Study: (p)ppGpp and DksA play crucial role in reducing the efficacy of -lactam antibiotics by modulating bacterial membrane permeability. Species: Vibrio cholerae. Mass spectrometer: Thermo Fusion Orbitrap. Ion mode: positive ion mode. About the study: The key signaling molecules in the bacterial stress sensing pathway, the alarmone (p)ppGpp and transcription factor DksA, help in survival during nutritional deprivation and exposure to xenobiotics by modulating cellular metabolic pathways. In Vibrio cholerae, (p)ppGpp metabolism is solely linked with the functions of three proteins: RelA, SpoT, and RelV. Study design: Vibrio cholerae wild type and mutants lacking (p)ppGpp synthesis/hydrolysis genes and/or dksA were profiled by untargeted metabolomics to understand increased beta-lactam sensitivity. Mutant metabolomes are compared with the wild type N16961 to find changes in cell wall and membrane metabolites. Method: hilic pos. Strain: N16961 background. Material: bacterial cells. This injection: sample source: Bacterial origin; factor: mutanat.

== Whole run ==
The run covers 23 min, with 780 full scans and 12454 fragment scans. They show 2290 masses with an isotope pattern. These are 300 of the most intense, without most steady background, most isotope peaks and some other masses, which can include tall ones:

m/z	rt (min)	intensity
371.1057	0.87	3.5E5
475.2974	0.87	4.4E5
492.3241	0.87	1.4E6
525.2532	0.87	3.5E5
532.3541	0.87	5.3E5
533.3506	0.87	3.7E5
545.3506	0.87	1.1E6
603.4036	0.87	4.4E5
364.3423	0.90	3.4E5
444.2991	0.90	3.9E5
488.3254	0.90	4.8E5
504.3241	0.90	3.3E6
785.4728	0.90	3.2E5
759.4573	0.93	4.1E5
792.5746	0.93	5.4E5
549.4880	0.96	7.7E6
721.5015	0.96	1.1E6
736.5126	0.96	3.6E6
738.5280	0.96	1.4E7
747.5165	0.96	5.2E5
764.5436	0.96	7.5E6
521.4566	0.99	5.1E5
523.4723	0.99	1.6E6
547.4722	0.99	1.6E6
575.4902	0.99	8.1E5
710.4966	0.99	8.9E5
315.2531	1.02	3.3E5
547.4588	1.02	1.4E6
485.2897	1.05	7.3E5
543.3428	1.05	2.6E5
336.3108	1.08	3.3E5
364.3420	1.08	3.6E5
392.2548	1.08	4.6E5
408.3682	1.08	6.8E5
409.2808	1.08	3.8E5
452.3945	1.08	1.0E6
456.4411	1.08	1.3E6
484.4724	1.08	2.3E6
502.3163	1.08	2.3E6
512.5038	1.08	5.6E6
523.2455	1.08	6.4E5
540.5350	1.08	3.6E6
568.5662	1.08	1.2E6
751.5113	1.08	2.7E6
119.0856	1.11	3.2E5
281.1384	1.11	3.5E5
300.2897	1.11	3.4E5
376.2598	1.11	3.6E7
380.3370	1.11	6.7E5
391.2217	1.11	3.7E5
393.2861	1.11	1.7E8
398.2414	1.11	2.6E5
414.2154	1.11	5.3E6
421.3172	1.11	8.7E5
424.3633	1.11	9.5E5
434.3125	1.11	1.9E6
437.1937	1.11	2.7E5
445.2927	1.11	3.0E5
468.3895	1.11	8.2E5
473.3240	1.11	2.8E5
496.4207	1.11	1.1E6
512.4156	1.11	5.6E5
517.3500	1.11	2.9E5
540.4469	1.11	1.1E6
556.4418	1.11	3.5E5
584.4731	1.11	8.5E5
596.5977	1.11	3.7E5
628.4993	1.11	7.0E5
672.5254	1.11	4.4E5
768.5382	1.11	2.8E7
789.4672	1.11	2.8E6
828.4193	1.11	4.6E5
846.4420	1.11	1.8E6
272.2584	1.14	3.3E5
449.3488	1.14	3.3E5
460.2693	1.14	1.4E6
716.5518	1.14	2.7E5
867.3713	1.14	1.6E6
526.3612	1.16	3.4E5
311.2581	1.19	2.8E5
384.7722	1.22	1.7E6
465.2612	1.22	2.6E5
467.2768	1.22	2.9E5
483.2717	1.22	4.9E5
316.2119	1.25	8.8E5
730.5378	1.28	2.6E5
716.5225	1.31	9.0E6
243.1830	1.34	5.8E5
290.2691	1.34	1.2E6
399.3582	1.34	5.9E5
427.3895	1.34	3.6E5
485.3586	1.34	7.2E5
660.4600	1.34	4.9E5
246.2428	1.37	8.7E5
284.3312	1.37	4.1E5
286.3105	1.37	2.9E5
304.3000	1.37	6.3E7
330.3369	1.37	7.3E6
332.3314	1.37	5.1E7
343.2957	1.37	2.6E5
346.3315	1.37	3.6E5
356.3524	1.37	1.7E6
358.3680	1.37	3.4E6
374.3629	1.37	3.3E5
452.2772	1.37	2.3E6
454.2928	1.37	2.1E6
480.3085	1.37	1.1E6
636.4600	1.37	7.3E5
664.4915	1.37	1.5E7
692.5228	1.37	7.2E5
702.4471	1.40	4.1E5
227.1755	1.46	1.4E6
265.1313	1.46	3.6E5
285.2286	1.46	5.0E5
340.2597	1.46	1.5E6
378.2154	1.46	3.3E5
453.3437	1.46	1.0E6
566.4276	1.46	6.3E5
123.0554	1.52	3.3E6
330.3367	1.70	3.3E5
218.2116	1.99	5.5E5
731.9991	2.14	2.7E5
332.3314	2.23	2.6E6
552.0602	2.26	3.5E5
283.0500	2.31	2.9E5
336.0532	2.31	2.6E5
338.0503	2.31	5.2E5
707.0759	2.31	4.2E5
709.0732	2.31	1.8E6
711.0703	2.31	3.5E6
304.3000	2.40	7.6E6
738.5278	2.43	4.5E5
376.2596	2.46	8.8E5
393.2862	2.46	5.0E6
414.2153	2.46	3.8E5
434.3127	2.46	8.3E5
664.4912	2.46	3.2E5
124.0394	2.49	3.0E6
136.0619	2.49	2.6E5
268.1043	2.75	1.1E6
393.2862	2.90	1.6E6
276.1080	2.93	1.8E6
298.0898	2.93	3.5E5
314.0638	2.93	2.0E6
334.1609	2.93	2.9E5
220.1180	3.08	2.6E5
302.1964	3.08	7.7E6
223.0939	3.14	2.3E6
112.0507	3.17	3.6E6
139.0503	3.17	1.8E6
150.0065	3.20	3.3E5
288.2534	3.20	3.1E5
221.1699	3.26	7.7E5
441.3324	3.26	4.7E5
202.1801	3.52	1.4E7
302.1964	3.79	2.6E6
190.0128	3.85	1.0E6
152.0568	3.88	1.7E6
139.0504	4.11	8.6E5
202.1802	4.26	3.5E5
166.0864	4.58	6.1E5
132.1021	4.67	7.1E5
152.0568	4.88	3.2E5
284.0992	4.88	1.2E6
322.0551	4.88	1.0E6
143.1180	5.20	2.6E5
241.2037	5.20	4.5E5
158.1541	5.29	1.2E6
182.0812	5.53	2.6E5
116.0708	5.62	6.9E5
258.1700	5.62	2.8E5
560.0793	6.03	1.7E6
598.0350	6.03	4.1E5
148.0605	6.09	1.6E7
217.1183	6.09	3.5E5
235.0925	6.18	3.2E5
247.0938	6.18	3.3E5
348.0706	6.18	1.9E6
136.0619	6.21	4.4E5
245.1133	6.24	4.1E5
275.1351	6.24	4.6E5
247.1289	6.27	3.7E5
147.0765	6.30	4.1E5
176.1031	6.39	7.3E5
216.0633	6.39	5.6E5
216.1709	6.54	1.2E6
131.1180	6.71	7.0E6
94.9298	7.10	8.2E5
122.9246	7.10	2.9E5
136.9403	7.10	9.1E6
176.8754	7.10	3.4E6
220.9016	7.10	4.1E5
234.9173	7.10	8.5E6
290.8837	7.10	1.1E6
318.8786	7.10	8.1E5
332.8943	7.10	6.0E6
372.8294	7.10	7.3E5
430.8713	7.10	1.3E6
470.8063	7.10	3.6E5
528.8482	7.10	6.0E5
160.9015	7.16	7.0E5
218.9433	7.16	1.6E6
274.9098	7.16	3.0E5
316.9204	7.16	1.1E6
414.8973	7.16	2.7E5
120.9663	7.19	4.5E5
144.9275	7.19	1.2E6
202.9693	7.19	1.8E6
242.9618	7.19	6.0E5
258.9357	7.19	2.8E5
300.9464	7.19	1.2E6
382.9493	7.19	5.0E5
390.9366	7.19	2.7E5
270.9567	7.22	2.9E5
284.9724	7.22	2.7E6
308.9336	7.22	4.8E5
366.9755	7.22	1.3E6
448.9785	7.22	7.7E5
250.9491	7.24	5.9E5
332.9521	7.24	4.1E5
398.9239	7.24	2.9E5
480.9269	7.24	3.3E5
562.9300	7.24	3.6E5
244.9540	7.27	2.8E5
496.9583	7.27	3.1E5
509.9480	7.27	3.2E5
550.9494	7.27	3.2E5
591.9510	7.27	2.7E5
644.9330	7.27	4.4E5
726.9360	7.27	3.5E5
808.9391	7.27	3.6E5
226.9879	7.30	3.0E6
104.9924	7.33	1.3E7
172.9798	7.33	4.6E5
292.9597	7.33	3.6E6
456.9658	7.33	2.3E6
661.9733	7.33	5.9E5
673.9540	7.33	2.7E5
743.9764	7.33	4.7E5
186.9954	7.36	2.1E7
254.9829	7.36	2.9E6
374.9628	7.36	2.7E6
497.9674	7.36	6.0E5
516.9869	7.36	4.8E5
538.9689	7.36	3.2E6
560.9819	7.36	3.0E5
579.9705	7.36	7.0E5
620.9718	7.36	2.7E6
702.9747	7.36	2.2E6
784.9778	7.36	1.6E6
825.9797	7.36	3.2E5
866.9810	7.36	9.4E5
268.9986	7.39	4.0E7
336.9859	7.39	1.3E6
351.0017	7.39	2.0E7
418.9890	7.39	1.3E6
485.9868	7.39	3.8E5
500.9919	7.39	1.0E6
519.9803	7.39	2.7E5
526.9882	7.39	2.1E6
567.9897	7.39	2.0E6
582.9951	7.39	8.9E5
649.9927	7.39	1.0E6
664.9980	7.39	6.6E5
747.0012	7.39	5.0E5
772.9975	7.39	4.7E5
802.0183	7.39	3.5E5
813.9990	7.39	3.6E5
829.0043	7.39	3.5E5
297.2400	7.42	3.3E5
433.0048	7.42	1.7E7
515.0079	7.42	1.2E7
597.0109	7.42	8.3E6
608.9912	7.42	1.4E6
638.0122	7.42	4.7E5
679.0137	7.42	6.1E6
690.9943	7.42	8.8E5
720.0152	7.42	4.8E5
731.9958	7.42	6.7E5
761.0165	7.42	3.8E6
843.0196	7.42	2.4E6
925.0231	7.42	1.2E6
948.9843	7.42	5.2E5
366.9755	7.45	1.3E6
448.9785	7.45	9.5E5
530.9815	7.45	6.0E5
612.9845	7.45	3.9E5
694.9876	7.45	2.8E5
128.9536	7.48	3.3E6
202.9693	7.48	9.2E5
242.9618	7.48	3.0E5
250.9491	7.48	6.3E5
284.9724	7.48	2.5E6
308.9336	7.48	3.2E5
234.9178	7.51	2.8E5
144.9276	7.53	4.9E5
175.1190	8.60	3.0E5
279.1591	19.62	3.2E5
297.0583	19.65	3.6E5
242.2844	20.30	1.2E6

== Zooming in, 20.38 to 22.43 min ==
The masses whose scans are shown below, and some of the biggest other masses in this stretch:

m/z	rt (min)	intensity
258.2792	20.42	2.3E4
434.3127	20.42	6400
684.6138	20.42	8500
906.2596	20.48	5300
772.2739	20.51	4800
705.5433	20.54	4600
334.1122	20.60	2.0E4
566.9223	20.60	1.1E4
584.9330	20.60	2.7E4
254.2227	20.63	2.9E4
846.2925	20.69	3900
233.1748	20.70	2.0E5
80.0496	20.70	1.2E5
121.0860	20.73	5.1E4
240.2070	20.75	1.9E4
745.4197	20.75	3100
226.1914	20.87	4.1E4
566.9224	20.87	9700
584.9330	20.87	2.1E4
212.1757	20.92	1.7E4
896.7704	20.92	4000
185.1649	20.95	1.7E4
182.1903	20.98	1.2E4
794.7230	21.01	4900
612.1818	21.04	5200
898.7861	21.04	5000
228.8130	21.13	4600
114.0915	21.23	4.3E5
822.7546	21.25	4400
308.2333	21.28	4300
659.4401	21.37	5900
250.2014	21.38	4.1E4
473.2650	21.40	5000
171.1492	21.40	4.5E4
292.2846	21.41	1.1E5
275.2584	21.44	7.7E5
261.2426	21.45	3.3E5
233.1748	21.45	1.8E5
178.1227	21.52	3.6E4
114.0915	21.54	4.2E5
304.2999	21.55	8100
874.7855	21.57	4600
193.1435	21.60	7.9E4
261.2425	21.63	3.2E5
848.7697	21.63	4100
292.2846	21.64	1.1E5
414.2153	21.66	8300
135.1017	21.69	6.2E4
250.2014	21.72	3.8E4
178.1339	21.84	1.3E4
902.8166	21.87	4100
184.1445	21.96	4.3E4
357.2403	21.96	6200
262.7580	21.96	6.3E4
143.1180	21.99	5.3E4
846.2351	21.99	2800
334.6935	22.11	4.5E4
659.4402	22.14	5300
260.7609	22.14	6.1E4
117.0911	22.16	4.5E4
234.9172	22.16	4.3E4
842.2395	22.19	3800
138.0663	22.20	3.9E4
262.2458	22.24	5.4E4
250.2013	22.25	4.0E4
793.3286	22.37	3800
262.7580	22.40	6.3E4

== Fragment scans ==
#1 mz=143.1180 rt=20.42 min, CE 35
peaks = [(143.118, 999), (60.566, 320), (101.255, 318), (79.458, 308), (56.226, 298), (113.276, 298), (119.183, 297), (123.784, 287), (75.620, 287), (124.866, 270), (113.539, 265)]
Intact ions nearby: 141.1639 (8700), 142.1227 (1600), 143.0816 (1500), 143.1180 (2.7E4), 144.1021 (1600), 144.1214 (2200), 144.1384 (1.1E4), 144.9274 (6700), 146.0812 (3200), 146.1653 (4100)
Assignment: The ion is C7H15N2O+. A better scan would help confirm this. Much of the strong signal is not assigned to this ion.

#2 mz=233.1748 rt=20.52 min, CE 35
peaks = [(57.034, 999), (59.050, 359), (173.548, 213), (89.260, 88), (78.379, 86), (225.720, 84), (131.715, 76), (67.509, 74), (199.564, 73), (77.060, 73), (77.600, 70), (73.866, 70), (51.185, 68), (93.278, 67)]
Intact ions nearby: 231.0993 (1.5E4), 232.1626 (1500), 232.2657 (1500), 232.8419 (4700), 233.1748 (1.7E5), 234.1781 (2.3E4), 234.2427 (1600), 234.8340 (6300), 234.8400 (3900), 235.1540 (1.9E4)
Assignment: The ion is C12H25O4+.
Fragment ions: 57.034 = C3H5O+ | 59.050 = C3H7O+ | 77.060 = C3H9O2+
Ranked candidates: Tetrapropylene glycol, CC(O)COC(C)COC(C)COC(C)CO as [M+H-H2O]+ 0.05 | 3-[3-(3-prop-2-enoxypropoxy)propoxy]propan-1-ol, C=CCOCCCOCCCOCCCO as [M+H]+ 0.04 | CC=COC(C)COCC(C)OCC(C)O as [M+H]+ (in silico) 0.04 | not listed 0.87

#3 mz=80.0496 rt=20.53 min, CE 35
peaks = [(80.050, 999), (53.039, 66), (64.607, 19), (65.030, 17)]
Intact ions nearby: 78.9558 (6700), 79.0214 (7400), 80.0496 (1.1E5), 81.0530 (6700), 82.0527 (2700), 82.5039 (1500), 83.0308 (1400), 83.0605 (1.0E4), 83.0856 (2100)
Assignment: The ion is C5H6N+. A better scan would help confirm this.
Fragment ions: 53.039 = C4H5+ | 80.050 = C5H6N+ precursor

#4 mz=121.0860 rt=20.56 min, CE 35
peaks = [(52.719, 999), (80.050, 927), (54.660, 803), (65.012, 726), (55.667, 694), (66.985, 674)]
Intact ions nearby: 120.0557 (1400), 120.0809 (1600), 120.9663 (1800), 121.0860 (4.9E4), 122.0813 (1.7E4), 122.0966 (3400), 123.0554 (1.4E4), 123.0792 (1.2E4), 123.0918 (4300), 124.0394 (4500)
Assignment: Best ion formula, uncertain: C5H13O3+. Much of the strong signal is not assigned to this ion.

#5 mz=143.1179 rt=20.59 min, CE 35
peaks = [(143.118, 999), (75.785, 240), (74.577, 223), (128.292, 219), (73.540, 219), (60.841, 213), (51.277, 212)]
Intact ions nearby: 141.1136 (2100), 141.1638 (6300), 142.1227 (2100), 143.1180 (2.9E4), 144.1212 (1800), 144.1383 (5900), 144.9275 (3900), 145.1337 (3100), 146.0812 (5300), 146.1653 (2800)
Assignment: The ion is C7H15N2O+. A better scan would help confirm this. Much of the strong signal is not assigned to this ion.

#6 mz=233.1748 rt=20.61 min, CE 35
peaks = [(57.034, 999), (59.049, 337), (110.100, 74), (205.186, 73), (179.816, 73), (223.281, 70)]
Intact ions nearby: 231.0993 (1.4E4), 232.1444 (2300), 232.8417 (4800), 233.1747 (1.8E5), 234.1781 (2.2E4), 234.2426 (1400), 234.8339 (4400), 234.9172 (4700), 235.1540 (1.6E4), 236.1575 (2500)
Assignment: Best ion formula, uncertain: C12H25O4+.
Fragment ions: 57.034 = C3H5O+ | 59.049 = C3H7O+
Ranked candidates: Tetrapropylene glycol, CC(O)COC(C)COC(C)COC(C)CO as [M+H-H2O]+ 0.05 | CC=COC(C)COCC(C)OCC(C)O as [M+H]+ (in silico) 0.05 | CC=COCC(C)OCC(C)OCC(C)O as [M+H]+ 0.03 | not listed 0.87

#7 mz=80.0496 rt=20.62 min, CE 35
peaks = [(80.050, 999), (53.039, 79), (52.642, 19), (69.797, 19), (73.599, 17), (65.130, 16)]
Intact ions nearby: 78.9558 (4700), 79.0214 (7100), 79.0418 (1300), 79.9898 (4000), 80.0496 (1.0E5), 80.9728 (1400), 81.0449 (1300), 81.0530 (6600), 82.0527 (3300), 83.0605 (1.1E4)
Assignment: The ion is C5H6N+. A better scan would help confirm this.
Fragment ions: 53.039 = C4H5+ | 80.050 = C5H6N+ precursor

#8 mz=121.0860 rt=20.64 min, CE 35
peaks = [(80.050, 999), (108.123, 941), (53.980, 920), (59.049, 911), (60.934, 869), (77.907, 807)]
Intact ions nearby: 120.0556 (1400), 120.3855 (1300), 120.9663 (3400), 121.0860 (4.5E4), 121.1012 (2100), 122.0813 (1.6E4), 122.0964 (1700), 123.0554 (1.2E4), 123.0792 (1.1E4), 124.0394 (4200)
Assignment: Ion C5H13O3+, likely [M+H]+ of C5H12O3; structure open. Much of the strong signal is not assigned to this ion.

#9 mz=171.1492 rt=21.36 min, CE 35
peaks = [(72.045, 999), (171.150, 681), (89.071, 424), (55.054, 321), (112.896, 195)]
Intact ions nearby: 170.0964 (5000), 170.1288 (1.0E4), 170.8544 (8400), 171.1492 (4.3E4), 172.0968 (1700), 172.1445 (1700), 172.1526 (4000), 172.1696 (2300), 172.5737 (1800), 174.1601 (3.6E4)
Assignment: Ion C9H19N2O+, likely [M+H]+ of C9H18N2O; structure open.
Fragment ions: 55.054 = C4H7+ | 72.045 = C3H6NO+ | 89.071 = C3H9N2O+ | 171.150 = C9H19N2O+ precursor
Ranked candidates for C9H18N2O [M+H]+: 3-Cyclohexyl-1,1-dimethylurea, CN(C)C(=O)NC1CCCCC1 0.25 | not listed 0.75

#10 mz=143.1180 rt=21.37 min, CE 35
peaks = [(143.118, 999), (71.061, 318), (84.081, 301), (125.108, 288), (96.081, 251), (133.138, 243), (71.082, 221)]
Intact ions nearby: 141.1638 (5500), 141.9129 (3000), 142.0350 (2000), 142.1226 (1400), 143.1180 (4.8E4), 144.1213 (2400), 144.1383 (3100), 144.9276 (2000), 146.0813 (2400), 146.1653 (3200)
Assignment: Ion C7H15N2O+, likely [M+H]+ of C7H14N2O; structure open.
Fragment ions: 71.061 = C3H7N2+ | 84.081 = C5H10N+ | 96.081 = C6H10N+ | 125.108 = C7H13N2+ | 143.118 = C7H15N2O+ precursor

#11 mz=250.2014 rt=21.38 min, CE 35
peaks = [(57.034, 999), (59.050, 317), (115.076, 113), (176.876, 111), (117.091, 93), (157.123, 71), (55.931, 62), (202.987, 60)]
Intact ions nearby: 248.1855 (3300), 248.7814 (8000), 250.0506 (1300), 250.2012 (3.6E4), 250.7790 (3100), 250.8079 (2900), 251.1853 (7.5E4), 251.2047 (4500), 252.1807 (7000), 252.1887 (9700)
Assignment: Best ion formula, uncertain: C12H28NO4+.
Fragment ions: 57.034 = C3H5O+ | 59.050 = C3H7O+ | 115.076 = C6H11O2+ | 117.091 = C6H13O2+ | 157.123 = C9H17O2+

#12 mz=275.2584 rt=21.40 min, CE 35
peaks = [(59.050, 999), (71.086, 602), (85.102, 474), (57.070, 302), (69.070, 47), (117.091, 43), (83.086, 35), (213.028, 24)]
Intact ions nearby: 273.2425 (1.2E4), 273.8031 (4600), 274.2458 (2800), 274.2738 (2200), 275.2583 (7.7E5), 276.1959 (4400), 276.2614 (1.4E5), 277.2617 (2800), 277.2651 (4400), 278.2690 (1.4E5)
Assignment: Ion C16H35O3+, likely [M+H]+ of C16H34O3; structure open.
Fragment ions: 57.070 = C4H9+ | 59.050 = C3H7O+ | 69.070 = C5H9+ | 71.086 = C5H11+ | 85.102 = C6H13+ | 117.091 = C6H13O2+
Ranked candidates for C16H34O3 [M+H]+: 1-(1-decoxypropan-2-yloxy)propan-2-ol, CCCCCCCCCCOCC(C)OCC(C)O 0.11 | CC(C)CCCC(C)CCOCC(C)OCC(C)O (in silico) 0.08 | not listed 0.81

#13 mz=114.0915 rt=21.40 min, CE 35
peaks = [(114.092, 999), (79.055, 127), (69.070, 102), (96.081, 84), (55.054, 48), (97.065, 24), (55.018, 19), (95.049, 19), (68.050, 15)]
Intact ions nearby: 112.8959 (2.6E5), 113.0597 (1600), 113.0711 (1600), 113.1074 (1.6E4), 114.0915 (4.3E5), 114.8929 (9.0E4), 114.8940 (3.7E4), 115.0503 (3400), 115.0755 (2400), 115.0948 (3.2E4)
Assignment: The ion is C6H12NO+.
Fragment ions: 55.018 = C3H3O+ | 55.054 = C4H7+ | 68.050 = C4H6N+ | 69.070 = C5H9+ | 79.055 = C6H7+ | 96.081 = C6H10N+ | 97.065 = C6H9O+ | 114.092 = C6H12NO+ precursor

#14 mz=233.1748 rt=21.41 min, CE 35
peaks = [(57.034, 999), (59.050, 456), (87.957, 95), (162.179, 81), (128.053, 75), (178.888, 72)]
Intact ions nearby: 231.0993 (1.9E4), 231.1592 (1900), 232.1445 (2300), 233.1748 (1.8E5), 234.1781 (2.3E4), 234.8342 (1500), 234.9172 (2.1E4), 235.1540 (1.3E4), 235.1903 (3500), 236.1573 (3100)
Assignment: The ion is C12H25O4+.
Fragment ions: 57.034 = C3H5O+ | 59.050 = C3H7O+
Ranked candidates: C=CCOCC(C)OCC(C)OCC(C)O as [M+H]+ 0.05 | Tetrapropylene glycol, CC(O)COC(C)COC(C)COC(C)CO as [M+H-H2O]+ 0.05 | not listed 0.90

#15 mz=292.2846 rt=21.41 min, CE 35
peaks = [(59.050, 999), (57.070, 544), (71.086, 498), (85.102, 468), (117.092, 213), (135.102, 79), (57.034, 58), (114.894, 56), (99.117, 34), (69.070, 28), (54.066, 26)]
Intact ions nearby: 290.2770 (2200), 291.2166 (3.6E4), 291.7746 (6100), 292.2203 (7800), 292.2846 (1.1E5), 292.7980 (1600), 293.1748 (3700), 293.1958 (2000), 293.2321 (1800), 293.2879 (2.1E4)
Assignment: Ion C16H38NO3+, likely [M+NH4]+ of C16H34O3; structure open.
Fragment ions: 57.034 = C3H5O+ | 57.070 = C4H9+ | 59.050 = C3H7O+ | 71.086 = C5H11+ | 85.102 = C6H13+ | 117.092 = C6H13O2+ | 135.102 = C6H15O3+

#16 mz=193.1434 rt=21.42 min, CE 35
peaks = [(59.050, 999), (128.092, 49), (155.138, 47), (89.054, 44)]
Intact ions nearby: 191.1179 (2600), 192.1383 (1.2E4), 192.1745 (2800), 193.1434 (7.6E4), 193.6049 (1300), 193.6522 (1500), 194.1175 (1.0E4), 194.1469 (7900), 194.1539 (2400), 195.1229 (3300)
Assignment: The ion is C9H21O4+.
Fragment ions: 59.050 = C3H7O+

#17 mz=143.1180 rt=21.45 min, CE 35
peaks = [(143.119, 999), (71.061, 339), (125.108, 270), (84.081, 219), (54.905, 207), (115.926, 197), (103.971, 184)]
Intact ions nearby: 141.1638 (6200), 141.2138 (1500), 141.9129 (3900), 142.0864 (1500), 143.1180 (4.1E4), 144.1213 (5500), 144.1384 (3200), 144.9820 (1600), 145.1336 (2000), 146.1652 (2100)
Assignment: The ion is C7H15N2O+.
Fragment ions: 71.061 = C3H7N2+ | 84.081 = C5H10N+ | 125.108 = C7H13N2+ | 143.119 = C7H15N2O+ precursor
Ranked candidates for C7H14N2O [M+H]+: 3-(3-aminoprop-2-enylideneamino)butan-1-ol, CC(CCO)N=CC=CN 0.07 | 1,2,3,3a,4,5,6,7-octahydropyrazolo[1,5-a]pyridin-5-ol, OC1CCN2NCCC2C1 0.06 | CCC(O)CN(C#N)CC (in silico) 0.05 | not listed 0.82

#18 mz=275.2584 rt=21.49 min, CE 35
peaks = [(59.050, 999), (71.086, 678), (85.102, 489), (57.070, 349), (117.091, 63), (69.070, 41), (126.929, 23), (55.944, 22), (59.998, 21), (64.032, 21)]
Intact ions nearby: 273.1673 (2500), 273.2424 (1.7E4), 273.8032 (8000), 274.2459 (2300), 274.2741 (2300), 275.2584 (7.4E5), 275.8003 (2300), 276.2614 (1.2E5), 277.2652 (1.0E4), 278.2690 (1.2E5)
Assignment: Ion C16H35O3+, likely [M+H]+ of C16H34O3; structure open.
Fragment ions: 57.070 = C4H9+ | 59.050 = C3H7O+ | 69.070 = C5H9+ | 71.086 = C5H11+ | 85.102 = C6H13+ | 117.091 = C6H13O2+
Ranked candidates for C16H34O3 [M+H]+: 1-(1-decoxypropan-2-yloxy)propan-2-ol, CCCCCCCCCCOCC(C)OCC(C)O 0.11 | CC(C)CCCC(C)CCOCC(C)OCC(C)O (in silico) 0.08 | not listed 0.81

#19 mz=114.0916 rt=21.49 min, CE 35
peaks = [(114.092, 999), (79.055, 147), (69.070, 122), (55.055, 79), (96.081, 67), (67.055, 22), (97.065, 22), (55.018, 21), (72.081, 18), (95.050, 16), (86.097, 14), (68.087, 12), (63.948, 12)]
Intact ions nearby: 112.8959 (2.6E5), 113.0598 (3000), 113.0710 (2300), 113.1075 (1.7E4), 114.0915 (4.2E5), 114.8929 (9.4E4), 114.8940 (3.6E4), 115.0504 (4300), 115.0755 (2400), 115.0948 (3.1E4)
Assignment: The ion is C6H12NO+.
Fragment ions: 55.018 = C3H3O+ | 55.055 = C4H7+ | 67.055 = C5H7+ | 69.070 = C5H9+ | 72.081 = C4H10N+ | 79.055 = C6H7+ | 86.097 = C5H12N+ | 96.081 = C6H10N+ | 97.065 = C6H9O+ | 114.092 = C6H12NO+ precursor

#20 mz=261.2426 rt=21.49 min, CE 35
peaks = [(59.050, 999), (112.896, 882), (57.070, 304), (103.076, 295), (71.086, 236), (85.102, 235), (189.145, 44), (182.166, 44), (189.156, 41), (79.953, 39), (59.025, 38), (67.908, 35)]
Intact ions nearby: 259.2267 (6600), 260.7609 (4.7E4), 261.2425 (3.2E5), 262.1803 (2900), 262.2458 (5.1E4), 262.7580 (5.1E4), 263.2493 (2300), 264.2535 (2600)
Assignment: Ion C15H33O3+, likely [M+H]+ of C15H32O3; structure open. Class: Organooxygen compounds.
Fragment ions: 57.070 = C4H9+ | 59.050 = C3H7O+ | 71.086 = C5H11+ | 85.102 = C6H13+ | 103.076 = C5H11O2+
Ranked candidates for C15H32O3 [M+H]+: 1-[2-(2-methoxyethoxy)ethoxy]decane, CCCCCCCCCCOCCOCCOC 0.45 | not listed 0.55

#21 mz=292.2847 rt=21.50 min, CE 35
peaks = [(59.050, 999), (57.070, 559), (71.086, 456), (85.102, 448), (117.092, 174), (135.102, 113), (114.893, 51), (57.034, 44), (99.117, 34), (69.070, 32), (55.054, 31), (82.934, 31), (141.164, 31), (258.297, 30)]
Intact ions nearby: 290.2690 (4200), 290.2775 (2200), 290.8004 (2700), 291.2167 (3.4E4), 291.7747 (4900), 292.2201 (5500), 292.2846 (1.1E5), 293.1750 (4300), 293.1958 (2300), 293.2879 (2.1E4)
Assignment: Ion C16H38NO3+, likely [M+NH4]+ of C16H34O3; structure open.
Fragment ions: 57.034 = C3H5O+ | 57.070 = C4H9+ | 59.050 = C3H7O+ | 71.086 = C5H11+ | 85.102 = C6H13+ | 117.092 = C6H13O2+ | 135.102 = C6H15O3+

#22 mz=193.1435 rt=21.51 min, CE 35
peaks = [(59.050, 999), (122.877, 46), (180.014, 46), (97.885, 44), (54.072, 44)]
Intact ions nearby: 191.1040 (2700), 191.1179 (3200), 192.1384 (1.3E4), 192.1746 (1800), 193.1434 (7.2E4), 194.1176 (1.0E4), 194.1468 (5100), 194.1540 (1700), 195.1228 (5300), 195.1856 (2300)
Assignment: The ion is C9H21O4+.
Fragment ions: 59.050 = C3H7O+

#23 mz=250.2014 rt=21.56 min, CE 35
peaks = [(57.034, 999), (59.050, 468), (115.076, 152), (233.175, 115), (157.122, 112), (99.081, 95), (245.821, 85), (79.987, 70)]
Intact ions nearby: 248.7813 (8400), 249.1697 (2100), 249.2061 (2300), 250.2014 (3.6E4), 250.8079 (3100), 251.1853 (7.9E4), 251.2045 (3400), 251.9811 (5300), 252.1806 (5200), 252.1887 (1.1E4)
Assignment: Best ion formula, uncertain: C12H28NO4+.
Fragment ions: 57.034 = C3H5O+ | 59.050 = C3H7O+ | 99.081 = C6H11O+ | 115.076 = C6H11O2+ | 157.122 = C9H17O2+ | 233.175 = C12H25O4+

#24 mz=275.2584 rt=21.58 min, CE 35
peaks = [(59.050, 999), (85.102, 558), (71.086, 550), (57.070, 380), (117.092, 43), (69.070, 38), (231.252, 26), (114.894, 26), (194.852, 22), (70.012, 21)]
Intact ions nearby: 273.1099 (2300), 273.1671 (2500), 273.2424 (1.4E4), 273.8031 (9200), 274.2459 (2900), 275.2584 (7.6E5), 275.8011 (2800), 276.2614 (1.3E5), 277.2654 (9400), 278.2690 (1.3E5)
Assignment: Ion C16H35O3+, likely [M+H]+ of C16H34O3; structure open.
Fragment ions: 57.070 = C4H9+ | 59.050 = C3H7O+ | 71.086 = C5H11+ | 85.102 = C6H13+ | 117.092 = C6H13O2+
Ranked candidates for C16H34O3 [M+H]+: 1-(1-decoxypropan-2-yloxy)propan-2-ol, CCCCCCCCCCOCC(C)OCC(C)O 0.11 | CC(C)CCCC(C)CCOCC(C)OCC(C)O (in silico) 0.08 | not listed 0.81

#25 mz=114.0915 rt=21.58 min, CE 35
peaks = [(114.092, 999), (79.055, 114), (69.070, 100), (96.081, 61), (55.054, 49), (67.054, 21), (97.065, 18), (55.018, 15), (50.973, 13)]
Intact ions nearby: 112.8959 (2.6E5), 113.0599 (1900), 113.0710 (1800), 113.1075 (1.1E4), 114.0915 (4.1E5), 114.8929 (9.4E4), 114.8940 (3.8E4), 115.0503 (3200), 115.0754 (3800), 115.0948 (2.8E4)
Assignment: The ion is C6H12NO+.
Fragment ions: 55.018 = C3H3O+ | 55.054 = C4H7+ | 67.054 = C5H7+ | 69.070 = C5H9+ | 79.055 = C6H7+ | 96.081 = C6H10N+ | 97.065 = C6H9O+ | 114.092 = C6H12NO+ precursor

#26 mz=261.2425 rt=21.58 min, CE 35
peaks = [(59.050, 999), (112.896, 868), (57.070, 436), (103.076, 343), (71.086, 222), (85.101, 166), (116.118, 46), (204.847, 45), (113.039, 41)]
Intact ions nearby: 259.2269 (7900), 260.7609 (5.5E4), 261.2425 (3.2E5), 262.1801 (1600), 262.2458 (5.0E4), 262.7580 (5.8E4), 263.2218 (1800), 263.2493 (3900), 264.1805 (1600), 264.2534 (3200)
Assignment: Ion C15H33O3+, likely [M+H]+ of C15H32O3; structure open. Class: Organooxygen compounds.
Fragment ions: 57.070 = C4H9+ | 59.050 = C3H7O+ | 71.086 = C5H11+ | 85.101 = C6H13+ | 103.076 = C5H11O2+
Ranked candidates for C15H32O3 [M+H]+: 1-[2-(2-methoxyethoxy)ethoxy]decane, CCCCCCCCCCOCCOCCOC 0.45 | not listed 0.55

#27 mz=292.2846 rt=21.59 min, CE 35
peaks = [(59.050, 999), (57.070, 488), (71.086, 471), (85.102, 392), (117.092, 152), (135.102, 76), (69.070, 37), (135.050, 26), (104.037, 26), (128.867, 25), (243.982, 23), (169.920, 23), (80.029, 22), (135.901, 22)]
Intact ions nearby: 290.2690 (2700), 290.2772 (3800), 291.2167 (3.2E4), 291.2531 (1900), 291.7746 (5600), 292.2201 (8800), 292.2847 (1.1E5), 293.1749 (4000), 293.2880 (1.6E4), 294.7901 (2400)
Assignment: Ion C16H38NO3+, likely [M+NH4]+ of C16H34O3; structure open.
Fragment ions: 57.070 = C4H9+ | 59.050 = C3H7O+ | 71.086 = C5H11+ | 85.102 = C6H13+ | 117.092 = C6H13O2+ | 135.102 = C6H15O3+

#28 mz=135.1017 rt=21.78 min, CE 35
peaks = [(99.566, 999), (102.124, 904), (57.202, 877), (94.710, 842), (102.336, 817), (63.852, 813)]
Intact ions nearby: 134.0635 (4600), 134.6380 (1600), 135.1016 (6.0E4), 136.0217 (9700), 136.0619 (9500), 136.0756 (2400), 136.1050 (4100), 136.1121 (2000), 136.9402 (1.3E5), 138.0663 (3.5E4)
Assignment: The ion is C6H15O3+. A better scan would help confirm this. Much of the strong signal is not assigned to this ion.

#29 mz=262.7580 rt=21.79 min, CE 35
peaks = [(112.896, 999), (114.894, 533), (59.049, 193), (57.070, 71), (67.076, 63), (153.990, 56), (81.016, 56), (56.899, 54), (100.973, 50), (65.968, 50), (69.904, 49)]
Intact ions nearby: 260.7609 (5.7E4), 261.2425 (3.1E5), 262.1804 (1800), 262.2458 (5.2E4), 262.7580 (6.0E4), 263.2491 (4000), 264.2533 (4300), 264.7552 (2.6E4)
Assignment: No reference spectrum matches. No confident formula.

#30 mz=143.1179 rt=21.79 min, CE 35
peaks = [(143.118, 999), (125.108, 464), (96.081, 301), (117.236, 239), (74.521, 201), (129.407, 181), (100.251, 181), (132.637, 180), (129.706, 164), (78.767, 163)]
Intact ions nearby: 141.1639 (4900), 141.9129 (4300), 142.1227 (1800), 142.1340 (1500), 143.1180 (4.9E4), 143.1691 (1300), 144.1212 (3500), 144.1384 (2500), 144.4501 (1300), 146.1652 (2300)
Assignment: Ion C7H15N2O+, likely [M+H]+ of C7H14N2O; structure open.

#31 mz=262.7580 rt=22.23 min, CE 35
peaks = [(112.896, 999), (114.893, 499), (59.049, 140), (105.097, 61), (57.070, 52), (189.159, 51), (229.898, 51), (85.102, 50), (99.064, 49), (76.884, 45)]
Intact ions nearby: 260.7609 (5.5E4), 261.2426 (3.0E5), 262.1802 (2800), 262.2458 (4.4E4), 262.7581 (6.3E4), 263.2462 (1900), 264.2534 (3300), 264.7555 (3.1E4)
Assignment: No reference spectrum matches. No confident formula.

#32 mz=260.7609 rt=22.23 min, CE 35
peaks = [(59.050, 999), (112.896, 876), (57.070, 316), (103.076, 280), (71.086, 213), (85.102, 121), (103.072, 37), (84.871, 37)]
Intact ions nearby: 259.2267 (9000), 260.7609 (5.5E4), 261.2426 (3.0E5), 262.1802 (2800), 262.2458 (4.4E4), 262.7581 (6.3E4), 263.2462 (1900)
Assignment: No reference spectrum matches. No confident formula. The spectrum may be mixed.

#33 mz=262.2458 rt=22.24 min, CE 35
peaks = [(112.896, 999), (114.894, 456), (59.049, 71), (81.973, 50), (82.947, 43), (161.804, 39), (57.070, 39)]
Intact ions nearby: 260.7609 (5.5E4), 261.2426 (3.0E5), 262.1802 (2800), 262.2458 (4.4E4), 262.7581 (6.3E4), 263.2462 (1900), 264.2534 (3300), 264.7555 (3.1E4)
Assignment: The ion is C15H33O3+. What was isolated is the M+1 isotope of that ion. The spectrum may be mixed.

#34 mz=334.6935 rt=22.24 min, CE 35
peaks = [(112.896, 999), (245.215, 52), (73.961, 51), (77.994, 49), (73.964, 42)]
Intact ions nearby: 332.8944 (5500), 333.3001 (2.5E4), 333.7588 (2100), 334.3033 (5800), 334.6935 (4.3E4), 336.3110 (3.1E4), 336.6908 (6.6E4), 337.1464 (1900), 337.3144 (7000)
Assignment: Reads as inorganic or metal-containing ion.

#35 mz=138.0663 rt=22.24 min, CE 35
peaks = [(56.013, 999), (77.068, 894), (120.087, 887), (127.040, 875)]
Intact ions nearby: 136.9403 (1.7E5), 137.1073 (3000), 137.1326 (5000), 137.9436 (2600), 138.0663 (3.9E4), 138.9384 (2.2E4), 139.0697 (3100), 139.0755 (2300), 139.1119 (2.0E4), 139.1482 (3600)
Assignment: The ion is C6H8N3O+. Much of the strong signal is not assigned to this ion.

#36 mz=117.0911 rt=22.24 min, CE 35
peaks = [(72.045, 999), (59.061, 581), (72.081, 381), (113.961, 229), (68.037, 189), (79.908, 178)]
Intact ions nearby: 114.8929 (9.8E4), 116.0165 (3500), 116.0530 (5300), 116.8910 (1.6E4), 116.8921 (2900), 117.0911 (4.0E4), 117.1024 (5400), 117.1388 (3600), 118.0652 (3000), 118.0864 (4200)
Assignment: Best ion formula, uncertain: C6H13O2+. Possibly formed in the source. Much of the strong signal is not assigned to this ion.

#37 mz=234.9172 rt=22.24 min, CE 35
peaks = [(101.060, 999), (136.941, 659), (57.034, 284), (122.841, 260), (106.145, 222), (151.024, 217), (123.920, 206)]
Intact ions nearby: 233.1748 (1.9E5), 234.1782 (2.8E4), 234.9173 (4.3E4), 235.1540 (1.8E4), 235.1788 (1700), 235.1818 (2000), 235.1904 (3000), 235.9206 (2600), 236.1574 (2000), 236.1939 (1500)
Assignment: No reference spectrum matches. No confident formula. Precursor loses H3PO4 to 136.941. The spectrum may be mixed.

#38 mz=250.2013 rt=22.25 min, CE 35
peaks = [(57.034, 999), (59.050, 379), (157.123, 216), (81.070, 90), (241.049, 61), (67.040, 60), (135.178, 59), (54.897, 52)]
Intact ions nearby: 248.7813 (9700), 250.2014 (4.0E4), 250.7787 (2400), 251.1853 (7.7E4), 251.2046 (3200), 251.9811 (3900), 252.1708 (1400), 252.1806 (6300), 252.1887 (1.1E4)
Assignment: Ion C12H28NO4+, likely [M+NH4]+ of C12H24O4; structure open.
Fragment ions: 57.034 = C3H5O+ | 59.050 = C3H7O+ | 81.070 = C6H9+ | 157.123 = C9H17O2+
Ranked candidates for C12H24O4 [M+NH4]+: C=CCOCC(C)OCC(C)OCC(C)O 0.25 | 2-[2-(2-prop-2-enoxypropoxy)propoxy]propan-1-ol, C=CCOC(C)COC(C)COC(C)CO 0.10 | not listed 0.65

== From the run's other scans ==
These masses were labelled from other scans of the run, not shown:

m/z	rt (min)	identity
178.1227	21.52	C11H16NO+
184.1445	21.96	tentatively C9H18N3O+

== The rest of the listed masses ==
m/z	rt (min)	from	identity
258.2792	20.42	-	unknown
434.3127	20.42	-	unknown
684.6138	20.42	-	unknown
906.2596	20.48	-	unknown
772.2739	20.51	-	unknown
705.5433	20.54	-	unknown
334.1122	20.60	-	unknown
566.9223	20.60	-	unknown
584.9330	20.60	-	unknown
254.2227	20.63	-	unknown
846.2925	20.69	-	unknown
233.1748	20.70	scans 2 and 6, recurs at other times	C12H25O4+ (perhaps background, or a peak's tail)
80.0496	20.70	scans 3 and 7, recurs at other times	probably C5H6N+ (perhaps background, or a peak's tail)
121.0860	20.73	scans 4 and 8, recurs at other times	probably C5H12O3 [M+H]+ (the spectrum may be mixed) (perhaps background, or a peak's tail)
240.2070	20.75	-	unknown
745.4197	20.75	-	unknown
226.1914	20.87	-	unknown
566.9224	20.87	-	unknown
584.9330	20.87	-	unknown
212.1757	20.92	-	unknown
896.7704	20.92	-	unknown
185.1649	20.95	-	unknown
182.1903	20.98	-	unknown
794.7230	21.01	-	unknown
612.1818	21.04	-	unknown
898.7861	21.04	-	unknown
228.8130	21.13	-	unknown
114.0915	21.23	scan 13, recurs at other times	C6H12NO+ (perhaps background, or a peak's tail)
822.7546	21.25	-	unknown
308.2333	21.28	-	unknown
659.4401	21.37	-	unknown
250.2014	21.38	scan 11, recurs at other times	tentatively C12H28NO4+ (perhaps background, or a peak's tail)
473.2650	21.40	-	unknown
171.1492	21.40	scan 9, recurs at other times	probably C9H18N2O [M+H]+ (perhaps background, or a peak's tail)
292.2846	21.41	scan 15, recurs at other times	probably C16H34O3 [M+NH4]+ (perhaps background, or a peak's tail)
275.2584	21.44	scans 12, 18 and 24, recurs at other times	probably C16H34O3 [M+H]+ (perhaps background, or a peak's tail)
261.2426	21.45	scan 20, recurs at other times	probably C15H32O3 [M+H]+ (perhaps background, or a peak's tail)
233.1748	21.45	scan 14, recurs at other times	C12H25O4+ (perhaps background, or a peak's tail)
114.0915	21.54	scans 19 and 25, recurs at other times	C6H12NO+ (perhaps background, or a peak's tail)
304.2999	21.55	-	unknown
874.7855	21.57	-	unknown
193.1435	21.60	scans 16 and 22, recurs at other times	C9H21O4+ (perhaps background, or a peak's tail)
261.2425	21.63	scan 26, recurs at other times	probably C15H32O3 [M+H]+ (perhaps background, or a peak's tail)
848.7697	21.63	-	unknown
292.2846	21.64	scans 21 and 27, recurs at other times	probably C16H34O3 [M+NH4]+ (perhaps background, or a peak's tail)
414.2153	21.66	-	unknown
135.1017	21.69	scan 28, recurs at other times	probably C6H15O3+ (the spectrum may be mixed) (perhaps background, or a peak's tail)
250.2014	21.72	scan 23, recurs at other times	tentatively C12H28NO4+ (perhaps background, or a peak's tail)
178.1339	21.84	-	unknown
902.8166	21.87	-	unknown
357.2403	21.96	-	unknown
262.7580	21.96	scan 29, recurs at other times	unknown (perhaps background, or a peak's tail)
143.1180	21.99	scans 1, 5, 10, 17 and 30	probably C7H14N2O [M+H]+
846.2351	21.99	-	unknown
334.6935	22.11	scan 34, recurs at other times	probably an inorganic or metal-containing ion (perhaps background, or a peak's tail)
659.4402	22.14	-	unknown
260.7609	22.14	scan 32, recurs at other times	unknown (perhaps background, or a peak's tail)
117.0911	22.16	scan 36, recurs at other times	tentatively C6H13O2+ (the spectrum may be mixed) (perhaps background, or a peak's tail)
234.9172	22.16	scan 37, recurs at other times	unknown (perhaps background, or a peak's tail)
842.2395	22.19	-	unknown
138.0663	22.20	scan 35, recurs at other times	probably C6H8N3O+ (the spectrum may be mixed) (perhaps background, or a peak's tail)
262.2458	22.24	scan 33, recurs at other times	perhaps an isotope peak of C15H33O3+ (perhaps background, or a peak's tail)
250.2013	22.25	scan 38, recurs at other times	probably C12H24O4 [M+NH4]+ (perhaps background, or a peak's tail)
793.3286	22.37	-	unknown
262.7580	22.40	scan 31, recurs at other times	unknown (perhaps background, or a peak's tail)